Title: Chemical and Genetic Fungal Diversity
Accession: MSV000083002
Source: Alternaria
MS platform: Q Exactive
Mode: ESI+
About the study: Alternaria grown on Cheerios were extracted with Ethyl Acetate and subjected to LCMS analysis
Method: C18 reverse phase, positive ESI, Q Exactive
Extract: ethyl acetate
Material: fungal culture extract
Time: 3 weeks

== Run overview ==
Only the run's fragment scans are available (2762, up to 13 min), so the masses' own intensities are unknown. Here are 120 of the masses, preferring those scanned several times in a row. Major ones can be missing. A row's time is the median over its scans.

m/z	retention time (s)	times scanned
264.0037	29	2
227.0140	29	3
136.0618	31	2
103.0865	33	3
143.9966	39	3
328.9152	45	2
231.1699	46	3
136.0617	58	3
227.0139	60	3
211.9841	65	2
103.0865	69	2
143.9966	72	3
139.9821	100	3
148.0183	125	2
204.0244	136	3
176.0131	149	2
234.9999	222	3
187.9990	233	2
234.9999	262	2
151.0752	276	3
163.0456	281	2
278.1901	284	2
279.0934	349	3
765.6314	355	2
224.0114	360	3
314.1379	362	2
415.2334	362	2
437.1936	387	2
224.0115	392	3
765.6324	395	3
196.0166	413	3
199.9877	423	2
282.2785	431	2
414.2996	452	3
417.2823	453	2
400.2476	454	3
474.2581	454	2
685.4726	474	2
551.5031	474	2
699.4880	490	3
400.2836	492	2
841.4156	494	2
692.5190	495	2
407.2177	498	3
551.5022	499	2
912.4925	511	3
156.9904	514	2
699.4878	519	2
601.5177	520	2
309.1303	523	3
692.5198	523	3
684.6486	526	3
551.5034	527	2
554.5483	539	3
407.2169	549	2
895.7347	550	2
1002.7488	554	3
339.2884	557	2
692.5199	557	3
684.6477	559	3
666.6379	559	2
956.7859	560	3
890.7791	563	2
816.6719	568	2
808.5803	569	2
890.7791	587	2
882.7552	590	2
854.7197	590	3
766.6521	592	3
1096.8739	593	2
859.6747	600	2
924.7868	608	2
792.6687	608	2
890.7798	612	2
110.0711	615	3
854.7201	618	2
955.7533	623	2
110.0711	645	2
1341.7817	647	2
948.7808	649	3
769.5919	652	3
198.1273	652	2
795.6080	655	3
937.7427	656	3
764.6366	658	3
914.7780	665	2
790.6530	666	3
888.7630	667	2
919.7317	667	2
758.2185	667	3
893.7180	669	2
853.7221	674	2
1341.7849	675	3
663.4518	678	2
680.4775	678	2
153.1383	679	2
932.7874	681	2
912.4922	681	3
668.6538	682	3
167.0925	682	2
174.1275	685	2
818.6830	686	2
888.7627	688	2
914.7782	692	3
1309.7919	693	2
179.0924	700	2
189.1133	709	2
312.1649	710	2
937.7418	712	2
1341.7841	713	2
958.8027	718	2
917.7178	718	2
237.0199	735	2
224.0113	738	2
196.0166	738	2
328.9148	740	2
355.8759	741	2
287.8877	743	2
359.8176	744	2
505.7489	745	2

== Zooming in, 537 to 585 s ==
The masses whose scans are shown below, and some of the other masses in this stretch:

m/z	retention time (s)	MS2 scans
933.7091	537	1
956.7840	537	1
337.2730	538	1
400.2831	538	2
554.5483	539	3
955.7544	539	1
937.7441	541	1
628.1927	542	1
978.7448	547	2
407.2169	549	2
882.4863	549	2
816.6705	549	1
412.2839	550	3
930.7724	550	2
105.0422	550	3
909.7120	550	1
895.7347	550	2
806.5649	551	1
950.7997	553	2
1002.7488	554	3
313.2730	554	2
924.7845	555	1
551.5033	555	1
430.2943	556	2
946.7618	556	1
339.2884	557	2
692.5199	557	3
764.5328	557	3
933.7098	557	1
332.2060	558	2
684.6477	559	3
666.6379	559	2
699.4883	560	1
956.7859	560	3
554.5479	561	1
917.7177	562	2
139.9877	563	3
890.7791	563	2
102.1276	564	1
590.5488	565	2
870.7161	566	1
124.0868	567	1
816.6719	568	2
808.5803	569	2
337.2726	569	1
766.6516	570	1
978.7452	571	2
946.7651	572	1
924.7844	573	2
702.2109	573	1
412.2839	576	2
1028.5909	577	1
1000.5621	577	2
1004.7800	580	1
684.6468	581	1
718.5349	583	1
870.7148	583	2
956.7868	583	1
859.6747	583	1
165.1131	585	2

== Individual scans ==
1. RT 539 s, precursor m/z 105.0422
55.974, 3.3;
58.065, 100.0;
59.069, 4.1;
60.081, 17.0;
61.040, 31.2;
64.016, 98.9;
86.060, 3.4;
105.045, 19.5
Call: Unassigned.

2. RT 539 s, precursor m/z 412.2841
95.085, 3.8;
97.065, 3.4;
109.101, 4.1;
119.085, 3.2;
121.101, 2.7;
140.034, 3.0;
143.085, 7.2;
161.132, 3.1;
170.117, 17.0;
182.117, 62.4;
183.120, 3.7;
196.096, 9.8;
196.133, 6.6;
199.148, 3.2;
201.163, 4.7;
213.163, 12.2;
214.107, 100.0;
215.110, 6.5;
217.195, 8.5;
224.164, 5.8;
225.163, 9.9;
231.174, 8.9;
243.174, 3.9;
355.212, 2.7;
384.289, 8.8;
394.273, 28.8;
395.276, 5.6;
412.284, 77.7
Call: Ion formula C26H38NO3+; adduct and structure open. Confidence 0.99. Likely class: Prenol lipids.
Fragment ions: 109.101 C8H13+; 143.085 C11H11+; 170.117 C9H16NO2+; 182.117 C10H16NO2+; 196.096 C10H14NO3+; 196.133 C11H18NO2+; 201.163 C15H21+; 213.163 C16H21+; 217.195 C16H25+; 224.164 C13H22NO2+; 225.163 C17H21+; 231.174 C16H23O+; 384.289 C25H38NO2+ (loss of CO); 394.273 C26H36NO2+ (loss of H2O); 412.284 C26H38NO3+ precursor

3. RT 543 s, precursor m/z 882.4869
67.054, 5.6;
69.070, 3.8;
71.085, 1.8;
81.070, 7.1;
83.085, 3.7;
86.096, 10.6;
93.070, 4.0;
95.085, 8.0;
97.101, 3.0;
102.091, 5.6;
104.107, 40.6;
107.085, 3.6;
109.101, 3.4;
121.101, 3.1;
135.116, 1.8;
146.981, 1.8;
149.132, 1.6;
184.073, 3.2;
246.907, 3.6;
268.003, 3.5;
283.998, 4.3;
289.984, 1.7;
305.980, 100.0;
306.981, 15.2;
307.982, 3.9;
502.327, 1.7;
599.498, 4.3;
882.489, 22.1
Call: Fragments with one fitting formula: 104.107 C5H14NO+, 102.091 C5H12NO+, 95.085 C7H11+, 86.096 C5H12N+, 81.070 C6H9+, 67.054 C5H7+. Often a marker: 104.107 (choline); isomers are possible.

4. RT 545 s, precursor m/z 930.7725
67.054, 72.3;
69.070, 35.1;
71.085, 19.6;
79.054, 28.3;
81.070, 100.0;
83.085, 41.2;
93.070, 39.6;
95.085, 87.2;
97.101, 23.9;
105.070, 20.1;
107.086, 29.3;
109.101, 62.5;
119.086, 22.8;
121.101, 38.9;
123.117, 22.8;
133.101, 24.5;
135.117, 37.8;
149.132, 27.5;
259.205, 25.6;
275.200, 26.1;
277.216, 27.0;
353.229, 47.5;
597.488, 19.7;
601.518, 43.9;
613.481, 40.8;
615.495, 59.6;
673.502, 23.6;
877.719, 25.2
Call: Ion C57H104NO8+, likely [M+NH4]+ of C57H100O8; structure open. Confidence 0.85.
Fragment ions: 67.054 C5H7+; 69.070 C5H9+; 71.085 C5H11+; 79.054 C6H7+; 81.070 C6H9+; 83.085 C6H11+; 93.070 C7H9+; 95.085 C7H11+; 97.101 C7H13+; 105.070 C8H9+; 107.086 C8H11+; 109.101 C8H13+; 119.086 C9H11+; 121.101 C9H13+; 123.117 C9H15+; 133.101 C10H13+; 135.117 C10H15+; 149.132 C11H17+; 259.205 C18H27O+; 275.200 C18H27O2+; 277.216 C18H29O2+; 597.488 C39H65O4+; 601.518 C39H69O4+; 613.481 C39H65O5+; 615.495 C39H67O5+; 673.502 C41H69O7+

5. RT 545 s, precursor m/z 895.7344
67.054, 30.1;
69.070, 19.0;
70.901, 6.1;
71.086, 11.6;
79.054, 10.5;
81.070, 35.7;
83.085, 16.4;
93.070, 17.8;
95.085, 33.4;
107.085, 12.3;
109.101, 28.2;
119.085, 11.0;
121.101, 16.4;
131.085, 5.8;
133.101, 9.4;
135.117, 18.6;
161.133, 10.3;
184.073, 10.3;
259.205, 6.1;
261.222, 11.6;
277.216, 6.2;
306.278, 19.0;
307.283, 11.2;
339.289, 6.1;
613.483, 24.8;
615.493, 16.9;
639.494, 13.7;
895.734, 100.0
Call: Ion formula probably C55H100NaO7+.
Fragment ions: 67.054 C5H7+; 69.070 C5H9+; 71.086 C5H11+; 79.054 C6H7+; 81.070 C6H9+; 83.085 C6H11+; 93.070 C7H9+; 95.085 C7H11+; 107.085 C8H11+; 109.101 C8H13+; 119.085 C9H11+; 121.101 C9H13+; 131.085 C10H11+; 133.101 C10H13+; 135.117 C10H15+; 161.133 C12H17+; 259.205 C18H27O+; 261.222 C18H29O+; 277.216 C18H29O2+; 339.289 C21H39O3+; 613.483 C39H65O5+; 615.493 C37H68NaO5+; 639.494 C39H68NaO5+; 895.734 C55H100NaO7+ precursor

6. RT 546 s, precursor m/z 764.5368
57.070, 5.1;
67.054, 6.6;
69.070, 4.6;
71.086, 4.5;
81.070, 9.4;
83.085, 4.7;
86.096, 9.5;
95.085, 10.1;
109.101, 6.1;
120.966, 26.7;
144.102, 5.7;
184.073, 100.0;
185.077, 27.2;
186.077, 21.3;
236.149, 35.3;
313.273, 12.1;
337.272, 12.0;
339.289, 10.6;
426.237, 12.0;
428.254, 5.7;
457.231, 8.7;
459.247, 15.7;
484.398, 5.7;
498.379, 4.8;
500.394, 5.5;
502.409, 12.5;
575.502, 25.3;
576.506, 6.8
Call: Fragments with one fitting formula: 144.102 C7H14NO2+, 109.101 C8H13+, 95.085 C7H11+, 86.096 C5H12N+, 81.070 C6H9+, 67.054 C5H7+, 57.070 C4H9+.

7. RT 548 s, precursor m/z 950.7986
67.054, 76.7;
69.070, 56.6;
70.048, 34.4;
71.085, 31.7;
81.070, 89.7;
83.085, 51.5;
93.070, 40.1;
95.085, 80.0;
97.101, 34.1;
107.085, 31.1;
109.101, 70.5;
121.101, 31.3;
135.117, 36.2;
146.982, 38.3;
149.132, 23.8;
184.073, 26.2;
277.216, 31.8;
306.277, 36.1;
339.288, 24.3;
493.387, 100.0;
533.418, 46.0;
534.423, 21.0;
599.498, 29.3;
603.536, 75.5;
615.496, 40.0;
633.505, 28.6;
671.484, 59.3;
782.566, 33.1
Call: Ion formula probably C57H108NO9+. Confidence 0.55.
Fragment ions: 67.054 C5H7+; 69.070 C5H9+; 71.085 C5H11+; 81.070 C6H9+; 83.085 C6H11+; 93.070 C7H9+; 95.085 C7H11+; 97.101 C7H13+; 107.085 C8H11+; 109.101 C8H13+; 121.101 C9H13+; 135.117 C10H15+; 149.132 C11H17+; 277.216 C18H29O2+; 306.277 C20H36NO+; 339.288 C21H39O3+; 493.387 C30H53O5+; 533.418 C33H57O5+; 603.536 C39H71O4+; 633.505 C39H69O6+

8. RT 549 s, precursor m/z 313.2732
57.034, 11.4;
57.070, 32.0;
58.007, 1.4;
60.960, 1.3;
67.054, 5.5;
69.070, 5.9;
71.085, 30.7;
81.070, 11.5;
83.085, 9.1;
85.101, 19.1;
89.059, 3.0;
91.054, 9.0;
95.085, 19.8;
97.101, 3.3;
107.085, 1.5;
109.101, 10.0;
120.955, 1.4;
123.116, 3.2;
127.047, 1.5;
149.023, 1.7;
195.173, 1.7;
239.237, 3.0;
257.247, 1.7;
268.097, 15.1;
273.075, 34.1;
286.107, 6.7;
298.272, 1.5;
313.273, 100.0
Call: Ion formula C19H37O3+; adduct and structure open. Confidence 1.00.
Fragment ions: 57.034 C3H5O+; 57.070 C4H9+; 67.054 C5H7+; 69.070 C5H9+; 71.085 C5H11+; 81.070 C6H9+; 83.085 C6H11+; 85.101 C6H13+; 91.054 C7H7+; 95.085 C7H11+; 97.101 C7H13+; 107.085 C8H11+; 109.101 C8H13+; 123.116 C9H15+; 239.237 C16H31O+ (loss of C3H6O2); 257.247 C16H33O2+ (loss of C3H4O); 313.273 C19H37O3+ precursor

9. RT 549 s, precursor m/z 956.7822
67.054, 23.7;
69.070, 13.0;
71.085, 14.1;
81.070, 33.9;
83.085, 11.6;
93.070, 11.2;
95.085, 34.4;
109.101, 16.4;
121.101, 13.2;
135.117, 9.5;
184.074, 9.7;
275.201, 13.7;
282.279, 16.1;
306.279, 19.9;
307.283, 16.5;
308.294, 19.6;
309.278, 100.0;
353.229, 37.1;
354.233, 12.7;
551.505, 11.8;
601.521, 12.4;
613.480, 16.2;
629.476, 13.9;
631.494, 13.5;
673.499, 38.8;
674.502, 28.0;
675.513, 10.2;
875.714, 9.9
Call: Fragments with one fitting formula: 135.117 C10H15+, 121.101 C9H13+, 109.101 C8H13+, 95.085 C7H11+, 93.070 C7H9+, 83.085 C6H11+, 81.070 C6H9+, 71.085 C5H11+, 69.070 C5H9+, 67.054 C5H7+.

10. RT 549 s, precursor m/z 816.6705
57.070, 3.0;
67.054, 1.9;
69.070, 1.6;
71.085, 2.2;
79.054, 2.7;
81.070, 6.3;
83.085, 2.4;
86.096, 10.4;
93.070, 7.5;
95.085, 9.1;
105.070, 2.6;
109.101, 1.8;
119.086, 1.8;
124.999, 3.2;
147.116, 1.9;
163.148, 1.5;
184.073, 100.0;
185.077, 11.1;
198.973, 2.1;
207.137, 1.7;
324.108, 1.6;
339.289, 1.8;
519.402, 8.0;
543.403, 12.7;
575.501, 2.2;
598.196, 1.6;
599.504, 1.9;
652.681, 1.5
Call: Fragments with one fitting formula: 95.085 C7H11+, 93.070 C7H9+, 86.096 C5H12N+, 81.070 C6H9+.

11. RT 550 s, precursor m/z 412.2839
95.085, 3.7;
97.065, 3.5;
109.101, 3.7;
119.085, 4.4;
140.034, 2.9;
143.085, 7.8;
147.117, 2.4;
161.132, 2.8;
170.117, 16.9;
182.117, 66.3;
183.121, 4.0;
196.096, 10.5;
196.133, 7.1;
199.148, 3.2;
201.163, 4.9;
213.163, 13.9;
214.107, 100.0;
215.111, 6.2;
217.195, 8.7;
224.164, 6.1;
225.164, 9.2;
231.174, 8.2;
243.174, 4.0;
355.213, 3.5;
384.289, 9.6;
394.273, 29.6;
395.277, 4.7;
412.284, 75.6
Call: Ion formula C26H38NO3+; adduct and structure open. Confidence 0.99. Likely class: Prenol lipids.
Fragment ions: 119.085 C9H11+; 143.085 C11H11+; 170.117 C9H16NO2+; 182.117 C10H16NO2+; 196.096 C10H14NO3+; 196.133 C11H18NO2+; 201.163 C15H21+; 213.163 C16H21+; 217.195 C16H25+; 224.164 C13H22NO2+; 225.164 C17H21+; 231.174 C16H23O+; 243.174 C17H23O+; 384.289 C25H38NO2+ (loss of CO); 394.273 C26H36NO2+ (loss of H2O); 412.284 C26H38NO3+ precursor

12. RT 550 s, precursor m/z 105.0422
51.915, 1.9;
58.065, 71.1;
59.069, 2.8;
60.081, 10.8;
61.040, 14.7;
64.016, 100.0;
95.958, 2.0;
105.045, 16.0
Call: Unknown.

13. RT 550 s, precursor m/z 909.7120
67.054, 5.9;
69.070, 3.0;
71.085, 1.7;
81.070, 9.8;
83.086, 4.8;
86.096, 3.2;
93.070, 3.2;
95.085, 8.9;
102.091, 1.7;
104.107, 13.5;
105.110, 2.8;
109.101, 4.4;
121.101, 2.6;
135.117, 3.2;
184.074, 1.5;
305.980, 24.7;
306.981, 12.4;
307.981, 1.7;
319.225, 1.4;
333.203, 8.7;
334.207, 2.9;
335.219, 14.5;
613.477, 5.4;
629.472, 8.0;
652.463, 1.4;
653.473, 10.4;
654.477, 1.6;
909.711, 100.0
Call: Fragments with one fitting formula: 135.117 C10H15+, 121.101 C9H13+, 109.101 C8H13+, 104.107 C5H14NO+, 102.091 C5H12NO+, 95.085 C7H11+, 93.070 C7H9+, 86.096 C5H12N+, 83.086 C6H11+, 81.070 C6H9+, 71.085 C5H11+, 69.070 C5H9+, 67.054 C5H7+. Often a marker: 104.107 (choline); isomers are possible.

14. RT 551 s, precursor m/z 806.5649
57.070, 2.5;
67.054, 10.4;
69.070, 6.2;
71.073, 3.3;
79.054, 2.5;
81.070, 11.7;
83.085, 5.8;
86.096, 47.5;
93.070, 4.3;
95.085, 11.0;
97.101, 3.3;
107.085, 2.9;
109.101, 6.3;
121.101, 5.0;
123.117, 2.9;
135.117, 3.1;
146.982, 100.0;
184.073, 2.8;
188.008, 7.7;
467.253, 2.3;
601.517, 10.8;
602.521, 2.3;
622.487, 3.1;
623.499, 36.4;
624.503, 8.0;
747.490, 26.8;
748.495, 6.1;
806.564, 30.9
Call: Ion C44H82NNaO8P+, likely [M+Na]+ of C44H82NO8P; structure open. Confidence 0.84. Likely class: Glycerophospholipids.
Fragment ions: 67.054 C5H7+; 69.070 C5H9+; 81.070 C6H9+; 83.085 C6H11+; 86.096 C5H12N+; 93.070 C7H9+; 95.085 C7H11+; 109.101 C8H13+; 121.101 C9H13+; 146.982 C2H5NaO4P+; 188.008 C4H8NNaO4P+; 747.490 C41H73NaO8P+ (loss of C3H9N); 806.564 C44H82NNaO8P+ precursor

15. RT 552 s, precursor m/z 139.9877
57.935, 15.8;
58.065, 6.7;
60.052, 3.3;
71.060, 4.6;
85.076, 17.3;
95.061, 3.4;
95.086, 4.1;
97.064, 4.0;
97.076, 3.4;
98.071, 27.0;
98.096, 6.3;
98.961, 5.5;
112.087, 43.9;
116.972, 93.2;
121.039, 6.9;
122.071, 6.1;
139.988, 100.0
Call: Likely inorganic or metal-containing ion. This scan alone may not settle the call. Confidence 0.78.

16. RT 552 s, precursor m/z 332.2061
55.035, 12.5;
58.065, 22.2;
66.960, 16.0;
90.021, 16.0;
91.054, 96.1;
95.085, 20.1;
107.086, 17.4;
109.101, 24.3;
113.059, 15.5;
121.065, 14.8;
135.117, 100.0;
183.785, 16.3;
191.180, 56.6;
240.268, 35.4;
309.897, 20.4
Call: Ion formula probably C16H30NO6+. This scan alone may not settle the call. Confidence 0.78.
Fragment ions: 91.054 C7H7+; 95.085 C7H11+; 107.086 C8H11+; 109.101 C8H13+; 113.059 C6H9O2+; 121.065 C8H9O+; 135.117 C10H15+; 191.180 C14H23+

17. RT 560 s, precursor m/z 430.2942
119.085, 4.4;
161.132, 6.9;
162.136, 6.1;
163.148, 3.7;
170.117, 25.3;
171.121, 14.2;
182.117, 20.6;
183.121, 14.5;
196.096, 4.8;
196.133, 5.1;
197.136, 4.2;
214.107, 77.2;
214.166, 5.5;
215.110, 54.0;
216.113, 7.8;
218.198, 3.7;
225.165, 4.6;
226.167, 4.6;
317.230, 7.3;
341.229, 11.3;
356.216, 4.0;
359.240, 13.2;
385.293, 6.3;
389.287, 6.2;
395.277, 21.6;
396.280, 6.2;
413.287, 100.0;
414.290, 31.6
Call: Ion formula probably C26H40NO4+. Some main peaks are unassigned, so the spectrum may be mixed.

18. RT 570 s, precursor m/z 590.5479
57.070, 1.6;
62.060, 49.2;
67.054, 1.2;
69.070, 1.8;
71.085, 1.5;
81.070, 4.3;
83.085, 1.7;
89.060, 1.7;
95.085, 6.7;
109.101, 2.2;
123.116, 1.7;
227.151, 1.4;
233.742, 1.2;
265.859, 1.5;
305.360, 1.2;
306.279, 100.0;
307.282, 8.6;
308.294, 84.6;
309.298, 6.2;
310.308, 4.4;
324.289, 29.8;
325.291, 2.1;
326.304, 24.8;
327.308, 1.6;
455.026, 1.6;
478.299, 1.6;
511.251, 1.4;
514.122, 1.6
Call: Ion C38H72NO3+, likely [M+H]+ of C38H71NO3; structure open. Confidence 0.85.
Fragment ions: 62.060 C2H8NO+; 81.070 C6H9+; 95.085 C7H11+; 306.279 C20H36NO+; 308.294 C20H38NO+; 324.289 C20H38NO2+; 326.304 C20H40NO2+

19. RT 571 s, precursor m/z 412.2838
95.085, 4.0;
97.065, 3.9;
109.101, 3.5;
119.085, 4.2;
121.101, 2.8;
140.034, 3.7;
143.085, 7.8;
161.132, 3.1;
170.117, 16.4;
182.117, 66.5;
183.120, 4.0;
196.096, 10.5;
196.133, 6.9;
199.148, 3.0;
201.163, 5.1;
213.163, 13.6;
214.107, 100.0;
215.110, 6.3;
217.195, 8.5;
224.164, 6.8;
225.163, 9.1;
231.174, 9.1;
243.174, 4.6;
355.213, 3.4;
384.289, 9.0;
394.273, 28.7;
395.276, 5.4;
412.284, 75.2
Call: Ion formula C26H38NO3+; adduct and structure open. Confidence 0.99. Likely class: Prenol lipids.
Fragment ions: 119.085 C9H11+; 143.085 C11H11+; 170.117 C9H16NO2+; 182.117 C10H16NO2+; 196.096 C10H14NO3+; 196.133 C11H18NO2+; 201.163 C15H21+; 213.163 C16H21+; 217.195 C16H25+; 224.164 C13H22NO2+; 225.163 C17H21+; 231.174 C16H23O+; 243.174 C17H23O+; 384.289 C25H38NO2+ (loss of CO); 394.273 C26H36NO2+ (loss of H2O); 412.284 C26H38NO3+ precursor

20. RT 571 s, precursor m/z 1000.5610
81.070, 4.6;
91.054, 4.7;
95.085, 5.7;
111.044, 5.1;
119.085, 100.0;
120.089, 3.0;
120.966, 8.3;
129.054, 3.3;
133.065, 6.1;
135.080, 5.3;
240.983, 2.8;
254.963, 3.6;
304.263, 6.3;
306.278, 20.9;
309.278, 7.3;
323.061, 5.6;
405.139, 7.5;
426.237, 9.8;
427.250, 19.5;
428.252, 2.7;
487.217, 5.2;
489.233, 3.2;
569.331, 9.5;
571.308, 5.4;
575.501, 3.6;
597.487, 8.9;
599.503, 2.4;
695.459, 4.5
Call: Fragments with one fitting formula: 135.080 C9H11O+, 119.085 C9H11+, 111.044 C6H7O2+, 95.085 C7H11+.

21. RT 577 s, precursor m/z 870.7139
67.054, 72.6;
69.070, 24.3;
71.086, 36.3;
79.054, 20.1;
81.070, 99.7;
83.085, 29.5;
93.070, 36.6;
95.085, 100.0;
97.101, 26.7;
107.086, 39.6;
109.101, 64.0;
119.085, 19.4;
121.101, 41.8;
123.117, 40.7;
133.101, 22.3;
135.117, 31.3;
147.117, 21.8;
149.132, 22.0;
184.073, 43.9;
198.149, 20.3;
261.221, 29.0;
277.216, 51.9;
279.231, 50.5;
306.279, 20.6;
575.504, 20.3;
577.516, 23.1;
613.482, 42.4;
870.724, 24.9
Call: Fragments with one fitting formula: 149.132 C11H17+, 147.117 C11H15+, 135.117 C10H15+, 133.101 C10H13+, 123.117 C9H15+, 121.101 C9H13+, 119.085 C9H11+, 109.101 C8H13+, 107.086 C8H11+, 97.101 C7H13+, 95.085 C7H11+, 93.070 C7H9+, 83.085 C6H11+, 81.070 C6H9+, 79.054 C6H7+, 71.086 C5H11+, 69.070 C5H9+, 67.054 C5H7+. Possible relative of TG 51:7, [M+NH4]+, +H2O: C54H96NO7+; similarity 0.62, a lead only.

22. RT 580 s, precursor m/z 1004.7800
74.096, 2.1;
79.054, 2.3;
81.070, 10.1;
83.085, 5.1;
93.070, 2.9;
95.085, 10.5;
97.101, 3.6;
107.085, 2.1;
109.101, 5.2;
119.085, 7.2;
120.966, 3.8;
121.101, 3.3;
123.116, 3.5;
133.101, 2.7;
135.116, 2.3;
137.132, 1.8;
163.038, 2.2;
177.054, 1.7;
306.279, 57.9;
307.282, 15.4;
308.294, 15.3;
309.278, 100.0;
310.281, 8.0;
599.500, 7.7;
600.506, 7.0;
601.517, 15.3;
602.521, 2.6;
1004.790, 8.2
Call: Fragments with one fitting formula: 119.085 C9H11+, 109.101 C8H13+, 95.085 C7H11+, 83.085 C6H11+, 81.070 C6H9+.

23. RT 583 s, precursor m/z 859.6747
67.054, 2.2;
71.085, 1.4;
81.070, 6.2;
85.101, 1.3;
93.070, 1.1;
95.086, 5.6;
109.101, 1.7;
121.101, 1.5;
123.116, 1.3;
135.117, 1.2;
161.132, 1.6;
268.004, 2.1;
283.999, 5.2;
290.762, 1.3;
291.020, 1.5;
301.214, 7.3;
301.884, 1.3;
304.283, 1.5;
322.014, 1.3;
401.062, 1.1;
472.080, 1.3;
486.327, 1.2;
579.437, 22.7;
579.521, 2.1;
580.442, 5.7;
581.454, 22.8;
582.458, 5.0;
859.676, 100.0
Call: Ion formula probably C54H92NaO6+. Confidence 0.61.
Fragment ions: 67.054 C5H7+; 71.085 C5H11+; 81.070 C6H9+; 85.101 C6H13+; 93.070 C7H9+; 95.086 C7H11+; 109.101 C8H13+; 121.101 C9H13+; 123.116 C9H15+; 135.117 C10H15+; 161.132 C12H17+; 301.214 C18H30NaO2+; 579.437 C36H60NaO4+; 859.676 C54H92NaO6+ precursor

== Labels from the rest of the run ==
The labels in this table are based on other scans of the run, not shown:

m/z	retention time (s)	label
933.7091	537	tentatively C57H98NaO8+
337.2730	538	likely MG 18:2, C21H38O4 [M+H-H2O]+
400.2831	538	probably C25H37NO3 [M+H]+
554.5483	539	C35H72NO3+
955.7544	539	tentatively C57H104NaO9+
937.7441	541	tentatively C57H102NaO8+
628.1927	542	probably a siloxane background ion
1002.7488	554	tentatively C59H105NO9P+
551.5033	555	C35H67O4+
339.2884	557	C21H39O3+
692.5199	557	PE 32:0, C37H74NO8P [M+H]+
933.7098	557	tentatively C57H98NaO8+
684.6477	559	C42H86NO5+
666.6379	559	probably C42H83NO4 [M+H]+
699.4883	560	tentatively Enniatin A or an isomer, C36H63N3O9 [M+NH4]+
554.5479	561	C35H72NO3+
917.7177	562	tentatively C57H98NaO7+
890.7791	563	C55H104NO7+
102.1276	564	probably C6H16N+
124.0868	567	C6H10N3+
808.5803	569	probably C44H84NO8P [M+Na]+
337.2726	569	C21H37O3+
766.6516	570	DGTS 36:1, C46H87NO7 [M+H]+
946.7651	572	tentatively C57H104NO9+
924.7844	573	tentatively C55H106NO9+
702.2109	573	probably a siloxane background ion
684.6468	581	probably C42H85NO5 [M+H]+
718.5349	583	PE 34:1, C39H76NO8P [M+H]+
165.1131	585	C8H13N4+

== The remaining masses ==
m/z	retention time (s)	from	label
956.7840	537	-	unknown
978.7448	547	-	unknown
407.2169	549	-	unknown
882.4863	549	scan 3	unknown
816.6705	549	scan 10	unknown
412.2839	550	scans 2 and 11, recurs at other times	C26H38NO3+ (perhaps background, or a peak's tail)
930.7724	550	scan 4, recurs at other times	probably C57H100O8 [M+NH4]+ (perhaps background, or a peak's tail)
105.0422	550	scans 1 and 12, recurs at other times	unknown (perhaps background, or a peak's tail)
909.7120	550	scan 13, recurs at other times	unknown (perhaps background, or a peak's tail)
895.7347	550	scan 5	tentatively C55H100NaO7+
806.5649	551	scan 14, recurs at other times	probably C44H82NO8P [M+Na]+ (perhaps background, or a peak's tail)
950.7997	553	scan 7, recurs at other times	tentatively C57H108NO9+ (perhaps background, or a peak's tail)
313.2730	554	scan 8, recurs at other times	C19H37O3+ (perhaps background, or a peak's tail)
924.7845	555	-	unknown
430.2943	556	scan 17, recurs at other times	tentatively C26H40NO4+ (the spectrum may be mixed) (perhaps background, or a peak's tail)
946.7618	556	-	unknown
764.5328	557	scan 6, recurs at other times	unknown (perhaps background, or a peak's tail)
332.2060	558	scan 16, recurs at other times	tentatively C16H30NO6+ (perhaps background, or a peak's tail)
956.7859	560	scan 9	unknown
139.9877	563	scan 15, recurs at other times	probably an inorganic or metal-containing ion (perhaps background, or a peak's tail)
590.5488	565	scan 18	probably C38H71NO3 [M+H]+
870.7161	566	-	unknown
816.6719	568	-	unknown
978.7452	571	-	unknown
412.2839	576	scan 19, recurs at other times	C26H38NO3+ (perhaps background, or a peak's tail)
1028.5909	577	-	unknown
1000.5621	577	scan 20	unknown
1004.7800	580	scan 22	unknown
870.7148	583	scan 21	unknown
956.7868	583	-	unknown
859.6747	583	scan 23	tentatively C54H92NaO6+